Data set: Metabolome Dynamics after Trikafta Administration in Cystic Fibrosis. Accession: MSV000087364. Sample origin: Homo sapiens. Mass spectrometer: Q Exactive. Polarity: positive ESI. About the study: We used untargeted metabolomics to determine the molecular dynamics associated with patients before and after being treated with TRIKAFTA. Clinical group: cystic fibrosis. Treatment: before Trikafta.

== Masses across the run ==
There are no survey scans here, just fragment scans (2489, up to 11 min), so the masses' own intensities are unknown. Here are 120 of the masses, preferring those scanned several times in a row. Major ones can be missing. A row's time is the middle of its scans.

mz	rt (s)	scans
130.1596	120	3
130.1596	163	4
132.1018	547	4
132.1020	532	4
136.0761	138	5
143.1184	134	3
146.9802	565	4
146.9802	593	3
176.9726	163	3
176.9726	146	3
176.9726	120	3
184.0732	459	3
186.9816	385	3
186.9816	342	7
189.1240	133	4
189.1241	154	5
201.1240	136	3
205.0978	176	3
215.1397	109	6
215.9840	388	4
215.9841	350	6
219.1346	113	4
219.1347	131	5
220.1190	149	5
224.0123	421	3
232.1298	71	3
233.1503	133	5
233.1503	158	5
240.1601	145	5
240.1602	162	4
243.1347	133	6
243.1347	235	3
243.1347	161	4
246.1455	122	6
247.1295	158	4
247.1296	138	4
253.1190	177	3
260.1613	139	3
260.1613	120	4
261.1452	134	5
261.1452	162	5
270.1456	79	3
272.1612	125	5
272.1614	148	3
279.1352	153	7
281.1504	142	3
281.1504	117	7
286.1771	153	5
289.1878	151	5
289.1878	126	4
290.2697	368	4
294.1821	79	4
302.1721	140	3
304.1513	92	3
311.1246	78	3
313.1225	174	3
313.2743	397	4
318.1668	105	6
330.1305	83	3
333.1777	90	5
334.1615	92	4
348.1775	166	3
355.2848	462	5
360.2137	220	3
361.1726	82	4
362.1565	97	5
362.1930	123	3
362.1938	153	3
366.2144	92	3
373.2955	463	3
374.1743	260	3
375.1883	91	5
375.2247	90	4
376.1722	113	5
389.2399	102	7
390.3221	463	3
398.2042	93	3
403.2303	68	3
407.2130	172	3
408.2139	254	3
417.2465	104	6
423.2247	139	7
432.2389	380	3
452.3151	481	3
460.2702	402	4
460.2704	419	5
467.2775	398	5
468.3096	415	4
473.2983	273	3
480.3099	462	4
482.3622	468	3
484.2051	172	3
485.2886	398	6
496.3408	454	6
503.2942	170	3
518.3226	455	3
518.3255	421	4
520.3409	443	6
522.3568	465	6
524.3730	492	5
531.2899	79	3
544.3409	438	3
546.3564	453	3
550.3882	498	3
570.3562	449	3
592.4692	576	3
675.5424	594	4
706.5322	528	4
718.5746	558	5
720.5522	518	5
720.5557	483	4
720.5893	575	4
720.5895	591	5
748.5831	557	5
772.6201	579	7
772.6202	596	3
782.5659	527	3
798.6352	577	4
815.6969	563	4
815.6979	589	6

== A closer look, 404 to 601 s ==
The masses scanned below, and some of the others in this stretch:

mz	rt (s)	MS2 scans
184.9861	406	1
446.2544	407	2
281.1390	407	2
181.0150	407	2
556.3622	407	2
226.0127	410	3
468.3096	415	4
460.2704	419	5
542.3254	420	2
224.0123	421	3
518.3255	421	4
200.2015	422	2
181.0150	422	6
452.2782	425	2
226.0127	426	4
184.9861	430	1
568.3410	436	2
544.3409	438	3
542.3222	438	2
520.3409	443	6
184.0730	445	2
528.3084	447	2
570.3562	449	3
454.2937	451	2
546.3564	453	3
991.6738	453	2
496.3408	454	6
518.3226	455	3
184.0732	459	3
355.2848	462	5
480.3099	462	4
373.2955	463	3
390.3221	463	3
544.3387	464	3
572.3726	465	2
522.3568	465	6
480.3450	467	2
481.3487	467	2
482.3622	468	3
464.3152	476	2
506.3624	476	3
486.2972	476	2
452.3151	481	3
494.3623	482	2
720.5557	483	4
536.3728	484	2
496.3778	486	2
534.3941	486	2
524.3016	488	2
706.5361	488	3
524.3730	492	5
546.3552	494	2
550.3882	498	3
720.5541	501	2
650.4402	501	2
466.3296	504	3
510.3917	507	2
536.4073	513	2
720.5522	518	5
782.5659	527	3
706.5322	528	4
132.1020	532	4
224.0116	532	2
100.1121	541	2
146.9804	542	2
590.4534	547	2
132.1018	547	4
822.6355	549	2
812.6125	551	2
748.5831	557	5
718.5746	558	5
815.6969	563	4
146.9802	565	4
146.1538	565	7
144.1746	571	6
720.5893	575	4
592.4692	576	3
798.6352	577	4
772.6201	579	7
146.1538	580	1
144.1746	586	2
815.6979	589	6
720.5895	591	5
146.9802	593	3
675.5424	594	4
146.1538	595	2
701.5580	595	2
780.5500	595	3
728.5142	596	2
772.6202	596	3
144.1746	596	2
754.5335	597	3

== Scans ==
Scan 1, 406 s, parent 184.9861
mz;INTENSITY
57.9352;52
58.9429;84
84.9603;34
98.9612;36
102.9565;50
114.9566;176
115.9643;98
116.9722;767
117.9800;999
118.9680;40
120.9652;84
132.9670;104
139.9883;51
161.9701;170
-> Likely inorganic or metal-containing ion. Confidence 0.80.

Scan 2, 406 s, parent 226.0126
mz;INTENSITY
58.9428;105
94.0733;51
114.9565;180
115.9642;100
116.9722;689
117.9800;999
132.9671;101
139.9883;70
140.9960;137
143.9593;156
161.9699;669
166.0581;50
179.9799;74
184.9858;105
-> Likely inorganic or metal-containing ion. Confidence 0.80.

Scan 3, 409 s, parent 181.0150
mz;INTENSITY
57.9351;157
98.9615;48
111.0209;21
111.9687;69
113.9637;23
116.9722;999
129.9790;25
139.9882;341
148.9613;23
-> Likely inorganic or metal-containing ion. Confidence 0.80.

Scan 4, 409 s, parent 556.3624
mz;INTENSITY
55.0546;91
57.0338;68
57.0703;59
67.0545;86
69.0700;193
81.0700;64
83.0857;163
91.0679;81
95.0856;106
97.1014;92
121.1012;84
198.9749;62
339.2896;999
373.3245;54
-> Peaks explained: 339.2896 C21H39O3+, 97.1014 C7H13+, 95.0856 C7H11+, 83.0857 C6H11+, 69.0700 C5H9+, 55.0546 C4H7+. Probably LPG 20:1, C26H51O9P, as [M+NH4]+. Confidence 0.74.

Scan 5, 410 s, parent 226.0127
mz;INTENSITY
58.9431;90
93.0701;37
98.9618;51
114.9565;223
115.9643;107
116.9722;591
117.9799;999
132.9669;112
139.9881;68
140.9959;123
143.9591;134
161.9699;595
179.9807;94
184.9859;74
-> Likely inorganic or metal-containing ion. Confidence 0.80.

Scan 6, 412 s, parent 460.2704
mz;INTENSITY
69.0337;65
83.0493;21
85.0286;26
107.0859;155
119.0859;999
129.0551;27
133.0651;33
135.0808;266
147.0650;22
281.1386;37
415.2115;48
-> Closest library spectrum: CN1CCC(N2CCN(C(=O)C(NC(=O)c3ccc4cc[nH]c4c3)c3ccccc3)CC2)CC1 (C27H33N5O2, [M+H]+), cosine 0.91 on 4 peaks; too weak to name it. Candidate ion formulas, none certain: C26H38NO6+ 0.87. If C26H38NO6+: fragment formulas: 135.0808 C9H11O+, 119.0859 C9H11+.

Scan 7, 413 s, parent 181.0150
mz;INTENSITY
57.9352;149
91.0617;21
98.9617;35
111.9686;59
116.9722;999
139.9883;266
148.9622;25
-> Likely inorganic or metal-containing ion. Confidence 0.80.

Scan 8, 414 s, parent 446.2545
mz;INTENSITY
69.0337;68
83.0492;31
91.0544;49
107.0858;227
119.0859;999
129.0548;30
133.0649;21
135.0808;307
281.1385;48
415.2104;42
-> Peaks explained: 135.0808 C9H11O+, 119.0859 C9H11+, 107.0858 C8H11+. Ion C25H36NO6+, likely [M+NH4]+ of C25H32O6; structure open. Confidence 0.90.
Ranked candidates for C25H32O6 [M+NH4]+: Cc1ccc(C2OC(C(O)CO)C3OC(c4ccc(C)c(C)c4)OC(C)C3O2)cc1C (0.13); Cc1ccc(C2OC3COC(c4ccc(C(C)C)cc4)OC3C(C(O)CO)O2)cc1C (0.09); Cc1ccc(C2OCC3OC(c4ccc(C(C)C)cc4)OC(C(O)CO)C3O2)cc1C (0.05); not listed (0.73)

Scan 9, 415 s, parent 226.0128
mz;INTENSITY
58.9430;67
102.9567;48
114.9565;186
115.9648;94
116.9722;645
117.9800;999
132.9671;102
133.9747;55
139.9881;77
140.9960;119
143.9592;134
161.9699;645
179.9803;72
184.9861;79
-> Likely inorganic or metal-containing ion. Confidence 0.80.

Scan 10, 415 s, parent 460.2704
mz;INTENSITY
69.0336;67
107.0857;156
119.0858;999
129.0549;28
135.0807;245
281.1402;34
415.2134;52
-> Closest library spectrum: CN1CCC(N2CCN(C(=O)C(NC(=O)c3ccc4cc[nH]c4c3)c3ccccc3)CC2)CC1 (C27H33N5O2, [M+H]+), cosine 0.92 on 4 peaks; too weak to name it. Candidate ion formulas, none certain: C26H38NO6+ 0.87. If C26H38NO6+: fragments: 135.0807 C9H11O+, 119.0858 C9H11+.

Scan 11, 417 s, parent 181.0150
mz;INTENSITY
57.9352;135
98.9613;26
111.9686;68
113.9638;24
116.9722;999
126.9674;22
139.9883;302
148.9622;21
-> Likely inorganic or metal-containing ion. Confidence 0.80.

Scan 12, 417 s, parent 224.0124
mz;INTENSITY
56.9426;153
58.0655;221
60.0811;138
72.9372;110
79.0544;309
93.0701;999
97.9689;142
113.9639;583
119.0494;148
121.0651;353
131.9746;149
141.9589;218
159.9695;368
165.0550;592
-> No confident match or formula.

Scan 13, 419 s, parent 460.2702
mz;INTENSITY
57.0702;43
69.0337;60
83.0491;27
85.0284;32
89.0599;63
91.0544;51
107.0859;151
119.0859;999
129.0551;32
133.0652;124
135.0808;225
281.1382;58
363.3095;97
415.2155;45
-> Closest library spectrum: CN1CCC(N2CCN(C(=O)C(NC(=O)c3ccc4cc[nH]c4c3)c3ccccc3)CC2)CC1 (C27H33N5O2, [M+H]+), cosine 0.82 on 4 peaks; too weak to name it. Candidate ion formulas, none certain: C26H38NO6+ 0.74. If C26H38NO6+: fragments: 135.0808 C9H11O+, 119.0859 C9H11+.

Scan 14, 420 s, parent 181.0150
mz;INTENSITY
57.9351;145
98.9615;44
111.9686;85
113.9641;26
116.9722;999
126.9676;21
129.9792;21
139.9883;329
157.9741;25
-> Likely inorganic or metal-containing ion. Confidence 0.80.

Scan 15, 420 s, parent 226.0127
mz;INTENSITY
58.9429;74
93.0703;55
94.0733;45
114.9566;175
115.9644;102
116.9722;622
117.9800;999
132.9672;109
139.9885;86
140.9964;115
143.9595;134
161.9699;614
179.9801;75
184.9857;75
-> Likely inorganic or metal-containing ion. Confidence 0.80.

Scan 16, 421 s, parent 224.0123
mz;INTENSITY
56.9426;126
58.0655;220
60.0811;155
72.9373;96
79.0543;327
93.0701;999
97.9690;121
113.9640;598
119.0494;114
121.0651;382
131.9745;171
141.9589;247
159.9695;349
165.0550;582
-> No annotation.

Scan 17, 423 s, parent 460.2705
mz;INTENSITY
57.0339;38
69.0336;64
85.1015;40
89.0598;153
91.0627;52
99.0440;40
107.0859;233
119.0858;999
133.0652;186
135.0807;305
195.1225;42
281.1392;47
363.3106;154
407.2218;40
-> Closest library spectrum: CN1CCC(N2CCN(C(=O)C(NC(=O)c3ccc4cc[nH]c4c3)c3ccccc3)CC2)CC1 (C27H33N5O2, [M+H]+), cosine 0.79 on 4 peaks; too weak to name it. Candidate ion formulas, none certain: C26H38NO6+ 0.84. If C26H38NO6+: fragments: 135.0807 C9H11O+, 133.0652 C9H9O+, 119.0858 C9H11+, 107.0859 C8H11+.

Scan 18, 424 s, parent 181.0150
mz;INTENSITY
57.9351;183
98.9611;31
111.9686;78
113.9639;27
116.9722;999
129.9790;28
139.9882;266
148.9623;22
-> Likely inorganic or metal-containing ion. Confidence 0.80.

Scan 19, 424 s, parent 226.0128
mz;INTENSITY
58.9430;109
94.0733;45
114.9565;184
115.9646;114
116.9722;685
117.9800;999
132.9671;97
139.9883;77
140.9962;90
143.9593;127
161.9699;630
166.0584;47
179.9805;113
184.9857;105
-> Likely inorganic or metal-containing ion. Confidence 0.80.

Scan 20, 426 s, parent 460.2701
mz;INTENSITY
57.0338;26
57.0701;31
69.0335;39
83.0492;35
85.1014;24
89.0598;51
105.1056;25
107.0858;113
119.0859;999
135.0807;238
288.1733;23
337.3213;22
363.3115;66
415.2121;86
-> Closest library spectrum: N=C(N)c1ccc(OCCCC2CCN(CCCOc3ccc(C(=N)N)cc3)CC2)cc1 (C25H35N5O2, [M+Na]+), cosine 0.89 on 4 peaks; too weak to name it. Candidate ion formulas, none certain: C26H38NO6+ 0.81. If C26H38NO6+: assigned ions: 415.2121 C24H31O6+, 135.0807 C9H11O+, 119.0859 C9H11+, 107.0858 C8H11+.

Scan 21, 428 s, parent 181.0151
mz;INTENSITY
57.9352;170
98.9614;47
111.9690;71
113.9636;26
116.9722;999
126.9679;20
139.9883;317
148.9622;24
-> Likely inorganic or metal-containing ion. Confidence 0.80.

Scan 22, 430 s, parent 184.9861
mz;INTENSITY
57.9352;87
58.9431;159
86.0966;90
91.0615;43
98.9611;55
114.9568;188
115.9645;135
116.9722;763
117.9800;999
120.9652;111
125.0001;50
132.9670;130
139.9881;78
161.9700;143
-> Likely inorganic or metal-containing ion. Confidence 0.80.

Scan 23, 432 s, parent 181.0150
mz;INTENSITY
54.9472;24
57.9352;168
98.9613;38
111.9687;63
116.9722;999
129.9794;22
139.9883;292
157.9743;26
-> Likely inorganic or metal-containing ion. Confidence 0.80.

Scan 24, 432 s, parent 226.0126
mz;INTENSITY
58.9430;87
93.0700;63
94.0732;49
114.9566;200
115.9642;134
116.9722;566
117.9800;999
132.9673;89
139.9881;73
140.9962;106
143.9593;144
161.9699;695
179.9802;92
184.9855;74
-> Likely inorganic or metal-containing ion. Confidence 0.80.

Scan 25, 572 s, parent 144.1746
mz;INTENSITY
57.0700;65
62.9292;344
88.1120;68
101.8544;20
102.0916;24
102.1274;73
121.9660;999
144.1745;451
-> Assigned product ions: 102.1274 C6H16N+, 88.1120 C5H14N+, 57.0700 C4H9+. Best ion formula, uncertain: C9H22N+. Some main peaks are unassigned, so the spectrum may be mixed.

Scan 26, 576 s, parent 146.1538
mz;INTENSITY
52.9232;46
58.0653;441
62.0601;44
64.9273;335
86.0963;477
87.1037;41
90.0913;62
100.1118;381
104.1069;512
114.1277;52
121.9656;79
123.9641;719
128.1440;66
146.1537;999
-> Fragment formulas: 128.1440 C8H18N+, 104.1069 C5H14NO+, 100.1118 C6H14N+, 90.0913 C4H12NO+, 86.0963 C5H12N+, 58.0653 C3H8N+. Ion C8H20NO+, likely [M+H]+ of C8H19NO; structure open. Confidence 0.86. Likely class: Organonitrogen compounds.
Ranked candidates for C8H19NO [M+H]+: CCCC[N+](C)([O-])CCC (in silico) (0.16); N-ethyl-N-propylpropan-1-amine oxide, CCC[N+]([O-])(CC)CCC (0.07); not listed (0.77)

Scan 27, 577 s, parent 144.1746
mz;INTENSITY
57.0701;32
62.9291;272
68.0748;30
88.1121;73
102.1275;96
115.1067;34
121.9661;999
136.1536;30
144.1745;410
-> Assigned ions: 102.1275 C6H16N+, 88.1121 C5H14N+. Best ion formula, uncertain: C9H22N+. Some main peaks are unassigned, so the spectrum may be mixed.

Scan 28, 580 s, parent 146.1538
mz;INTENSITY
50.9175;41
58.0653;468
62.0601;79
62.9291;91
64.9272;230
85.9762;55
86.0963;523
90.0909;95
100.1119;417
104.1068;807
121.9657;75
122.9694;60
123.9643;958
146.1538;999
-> Assigned product ions: 104.1068 C5H14NO+, 86.0963 C5H12N+, 58.0653 C3H8N+. Ion C8H20NO+, likely [M+H]+ of C8H19NO; structure open. Confidence 0.86.
Ranked candidates for C8H19NO [M+H]+: CCCC[N+](C)([O-])CCC (in silico) (0.16); N-ethyl-N-propylpropan-1-amine oxide, CCC[N+]([O-])(CC)CCC (0.07); not listed (0.77)

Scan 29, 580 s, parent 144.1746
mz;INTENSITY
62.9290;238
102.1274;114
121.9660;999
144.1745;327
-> Best ion formula, uncertain: C9H22N+. Some main peaks are unassigned, so the spectrum may be mixed.

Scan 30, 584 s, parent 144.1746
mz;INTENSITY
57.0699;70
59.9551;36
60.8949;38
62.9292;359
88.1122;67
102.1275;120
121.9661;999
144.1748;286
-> Fragment formulas: 102.1275 C6H16N+, 57.0699 C4H9+. Best ion formula, uncertain: C9H22N+. Some main peaks are unassigned, so the spectrum may be mixed.

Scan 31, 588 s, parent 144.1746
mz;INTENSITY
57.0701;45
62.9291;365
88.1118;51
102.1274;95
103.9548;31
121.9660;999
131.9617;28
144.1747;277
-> Fragment formulas: 102.1274 C6H16N+, 88.1118 C5H14N+, 57.0701 C4H9+. Best ion formula, uncertain: C9H22N+. Some main peaks are unassigned, so the spectrum may be mixed.

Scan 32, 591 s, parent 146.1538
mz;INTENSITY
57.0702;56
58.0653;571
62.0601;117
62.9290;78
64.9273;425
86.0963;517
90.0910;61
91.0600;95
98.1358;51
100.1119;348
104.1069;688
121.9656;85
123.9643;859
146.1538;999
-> Fragment formulas: 104.1069 C5H14NO+, 100.1119 C6H14N+, 86.0963 C5H12N+, 58.0653 C3H8N+. Ion C8H20NO+, likely [M+H]+ of C8H19NO; structure open. Confidence 0.86. Likely class: Organonitrogen compounds.
Ranked candidates for C8H19NO [M+H]+: CCCC[N+](C)([O-])CCC (in silico) (0.16); N-ethyl-N-propylpropan-1-amine oxide, CCC[N+]([O-])(CC)CCC (0.07); not listed (0.77)

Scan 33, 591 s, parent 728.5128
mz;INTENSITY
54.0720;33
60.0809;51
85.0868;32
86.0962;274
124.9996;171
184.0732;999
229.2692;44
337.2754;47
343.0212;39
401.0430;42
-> Small ions: 86.0962 C5H12N+, 60.0809 C3H10N+.

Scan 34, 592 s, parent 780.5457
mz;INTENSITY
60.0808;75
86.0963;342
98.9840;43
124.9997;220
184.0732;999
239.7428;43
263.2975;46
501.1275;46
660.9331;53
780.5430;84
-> Small ions: 86.0963 C5H12N+, 60.0808 C3H10N+.

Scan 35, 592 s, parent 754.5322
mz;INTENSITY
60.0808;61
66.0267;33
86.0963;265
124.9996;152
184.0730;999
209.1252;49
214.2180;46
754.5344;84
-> Small ions: 86.0963 C5H12N+, 60.0808 C3H10N+.

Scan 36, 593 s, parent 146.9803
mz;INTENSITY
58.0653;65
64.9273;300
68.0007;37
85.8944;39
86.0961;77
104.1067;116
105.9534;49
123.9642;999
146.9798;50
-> Not annotated.

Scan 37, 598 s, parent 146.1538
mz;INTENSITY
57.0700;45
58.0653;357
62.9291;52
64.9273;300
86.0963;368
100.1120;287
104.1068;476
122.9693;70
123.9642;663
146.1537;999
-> Fragment formulas: 104.1068 C5H14NO+, 100.1120 C6H14N+, 86.0963 C5H12N+, 58.0653 C3H8N+. Ion C8H20NO+, likely [M+H]+ of C8H19NO; structure open. Confidence 0.86. Likely class: Organonitrogen compounds.
Ranked candidates for C8H19NO [M+H]+: CCCC[N+](C)([O-])CCC (in silico) (0.16); N-ethyl-N-propylpropan-1-amine oxide, CCC[N+]([O-])(CC)CCC (0.07); not listed (0.77)

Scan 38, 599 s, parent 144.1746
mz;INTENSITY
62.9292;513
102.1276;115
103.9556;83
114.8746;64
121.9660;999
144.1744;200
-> Best ion formula, uncertain: C9H22N+. Some main peaks are unassigned, so the spectrum may be mixed.

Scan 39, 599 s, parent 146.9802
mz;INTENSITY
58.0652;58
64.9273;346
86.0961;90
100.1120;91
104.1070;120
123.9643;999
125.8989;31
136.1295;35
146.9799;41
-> Unknown.

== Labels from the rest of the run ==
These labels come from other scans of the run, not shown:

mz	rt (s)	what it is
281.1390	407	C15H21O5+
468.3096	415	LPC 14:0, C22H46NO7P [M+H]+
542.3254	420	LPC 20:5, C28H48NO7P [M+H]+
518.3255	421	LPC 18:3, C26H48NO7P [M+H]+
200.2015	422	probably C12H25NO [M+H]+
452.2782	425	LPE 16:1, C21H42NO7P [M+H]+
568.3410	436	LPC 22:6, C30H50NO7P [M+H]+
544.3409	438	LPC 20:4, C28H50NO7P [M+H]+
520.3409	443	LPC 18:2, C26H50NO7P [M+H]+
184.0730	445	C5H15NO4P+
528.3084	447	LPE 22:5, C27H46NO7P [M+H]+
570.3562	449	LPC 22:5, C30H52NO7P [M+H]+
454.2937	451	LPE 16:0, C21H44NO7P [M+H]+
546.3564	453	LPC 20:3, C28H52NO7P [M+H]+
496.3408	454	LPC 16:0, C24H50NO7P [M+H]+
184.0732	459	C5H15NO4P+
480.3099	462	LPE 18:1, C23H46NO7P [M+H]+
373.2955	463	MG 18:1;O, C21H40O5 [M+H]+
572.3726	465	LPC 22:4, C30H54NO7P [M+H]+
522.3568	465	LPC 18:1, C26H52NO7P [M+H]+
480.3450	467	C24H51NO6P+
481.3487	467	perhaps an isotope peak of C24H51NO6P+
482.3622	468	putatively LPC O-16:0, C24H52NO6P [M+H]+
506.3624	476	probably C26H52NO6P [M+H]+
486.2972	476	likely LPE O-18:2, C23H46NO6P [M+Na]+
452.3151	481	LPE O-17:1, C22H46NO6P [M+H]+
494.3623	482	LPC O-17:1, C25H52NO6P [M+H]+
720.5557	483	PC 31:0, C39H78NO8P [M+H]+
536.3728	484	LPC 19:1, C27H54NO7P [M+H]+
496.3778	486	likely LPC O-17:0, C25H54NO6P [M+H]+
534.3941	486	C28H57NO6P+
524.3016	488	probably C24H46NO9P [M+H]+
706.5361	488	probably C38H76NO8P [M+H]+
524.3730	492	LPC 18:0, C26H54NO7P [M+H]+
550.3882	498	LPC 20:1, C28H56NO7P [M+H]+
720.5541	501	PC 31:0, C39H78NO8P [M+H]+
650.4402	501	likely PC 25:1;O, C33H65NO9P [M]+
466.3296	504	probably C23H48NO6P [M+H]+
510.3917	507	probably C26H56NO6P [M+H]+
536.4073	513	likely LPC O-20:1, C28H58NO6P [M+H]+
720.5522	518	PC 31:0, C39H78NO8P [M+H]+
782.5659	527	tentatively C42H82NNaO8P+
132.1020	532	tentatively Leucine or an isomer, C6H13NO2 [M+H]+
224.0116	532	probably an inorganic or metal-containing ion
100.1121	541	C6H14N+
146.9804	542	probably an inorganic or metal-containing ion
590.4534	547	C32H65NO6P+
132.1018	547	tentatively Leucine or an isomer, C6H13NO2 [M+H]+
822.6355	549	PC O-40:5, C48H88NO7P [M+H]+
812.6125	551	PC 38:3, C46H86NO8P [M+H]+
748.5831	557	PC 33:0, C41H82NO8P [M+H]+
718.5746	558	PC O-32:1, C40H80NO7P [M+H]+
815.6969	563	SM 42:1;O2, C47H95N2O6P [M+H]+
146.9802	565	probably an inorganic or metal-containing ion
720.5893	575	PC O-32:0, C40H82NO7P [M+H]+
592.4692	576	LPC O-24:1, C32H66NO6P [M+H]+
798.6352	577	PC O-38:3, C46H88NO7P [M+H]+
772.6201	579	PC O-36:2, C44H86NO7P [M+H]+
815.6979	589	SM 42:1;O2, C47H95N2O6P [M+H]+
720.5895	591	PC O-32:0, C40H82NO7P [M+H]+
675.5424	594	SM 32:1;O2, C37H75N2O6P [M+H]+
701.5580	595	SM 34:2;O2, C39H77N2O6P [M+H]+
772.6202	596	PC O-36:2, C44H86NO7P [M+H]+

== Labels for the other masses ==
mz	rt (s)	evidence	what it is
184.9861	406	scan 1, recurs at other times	probably an inorganic or metal-containing ion (perhaps background, or a peak's tail)
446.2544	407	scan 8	probably C25H32O6 [M+NH4]+
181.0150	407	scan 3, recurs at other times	probably an inorganic or metal-containing ion (perhaps background, or a peak's tail)
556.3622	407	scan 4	likely LPG 20:1, C26H51O9P [M+NH4]+
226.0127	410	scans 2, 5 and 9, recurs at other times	probably an inorganic or metal-containing ion (perhaps background, or a peak's tail)
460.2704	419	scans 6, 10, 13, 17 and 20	no label
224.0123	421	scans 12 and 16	no label
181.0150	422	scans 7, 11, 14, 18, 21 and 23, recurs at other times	probably an inorganic or metal-containing ion (perhaps background, or a peak's tail)
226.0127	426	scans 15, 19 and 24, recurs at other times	probably an inorganic or metal-containing ion (perhaps background, or a peak's tail)
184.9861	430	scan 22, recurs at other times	probably an inorganic or metal-containing ion (perhaps background, or a peak's tail)
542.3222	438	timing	probably [M+Na]+ of the molecule that gives 520.3409 (LPC 18:2)
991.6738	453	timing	probably [2M+H]+ of the molecule that gives 496.3408 (LPC 16:0)
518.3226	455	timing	probably [M+Na]+ of the molecule that gives 496.3408 (LPC 16:0)
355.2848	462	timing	probably [M+H-H2O]+ of the molecule that gives 373.2955 (MG 18:1;O)
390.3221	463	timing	probably [M+NH4]+ of the molecule that gives 373.2955 (MG 18:1;O)
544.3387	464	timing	probably [M+Na]+ of the molecule that gives 522.3568 (LPC 18:1)
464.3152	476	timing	probably [M+H]+ of the molecule that gives 486.2972 (likely LPE O-18:2)
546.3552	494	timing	probably [M+Na]+ of the molecule that gives 524.3730 (LPC 18:0)
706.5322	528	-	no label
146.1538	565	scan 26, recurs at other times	probably C8H19NO [M+H]+ (perhaps background, or a peak's tail)
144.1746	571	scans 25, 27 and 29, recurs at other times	tentatively C9H22N+ (the spectrum may be mixed) (perhaps background, or a peak's tail)
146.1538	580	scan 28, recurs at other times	probably C8H19NO [M+H]+ (perhaps background, or a peak's tail)
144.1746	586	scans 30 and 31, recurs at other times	tentatively C9H22N+ (the spectrum may be mixed) (perhaps background, or a peak's tail)
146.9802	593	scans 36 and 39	no label
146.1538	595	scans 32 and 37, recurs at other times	probably C8H19NO [M+H]+ (perhaps background, or a peak's tail)
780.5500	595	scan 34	no label
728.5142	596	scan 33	no label
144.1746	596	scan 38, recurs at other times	tentatively C9H22N+ (the spectrum may be mixed) (perhaps background, or a peak's tail)
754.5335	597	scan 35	no label

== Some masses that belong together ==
- At 443 s, 2 masses probably come from one molecule, LPC 18:2 (C26H50NO7P): 520.3409 [M+H]+ and 542.3222 [M+Na]+.
- At 454 s, 3 masses probably come from one molecule, LPC 16:0 (C24H50NO7P): 496.3408 [M+H]+, 518.3226 [M+Na]+ and 991.6738 [2M+H]+.
- At 463 s, 3 masses probably come from one molecule, MG 18:1;O (C21H40O5): 373.2955 [M+H]+, 390.3221 [M+NH4]+ and 355.2848 [M+H-H2O]+.
- At 465 s, 2 masses probably come from one molecule, LPC 18:1 (C26H52NO7P): 522.3568 [M+H]+ and 544.3387 [M+Na]+.
- At 476 s, 2 masses probably come from one molecule, likely LPE O-18:2 (C23H46NO6P): 486.2972 [M+Na]+ and 464.3152 [M+H]+.
- At 492 s, 2 masses probably come from one molecule, LPC 18:0 (C26H54NO7P): 524.3730 [M+H]+ and 546.3552 [M+Na]+.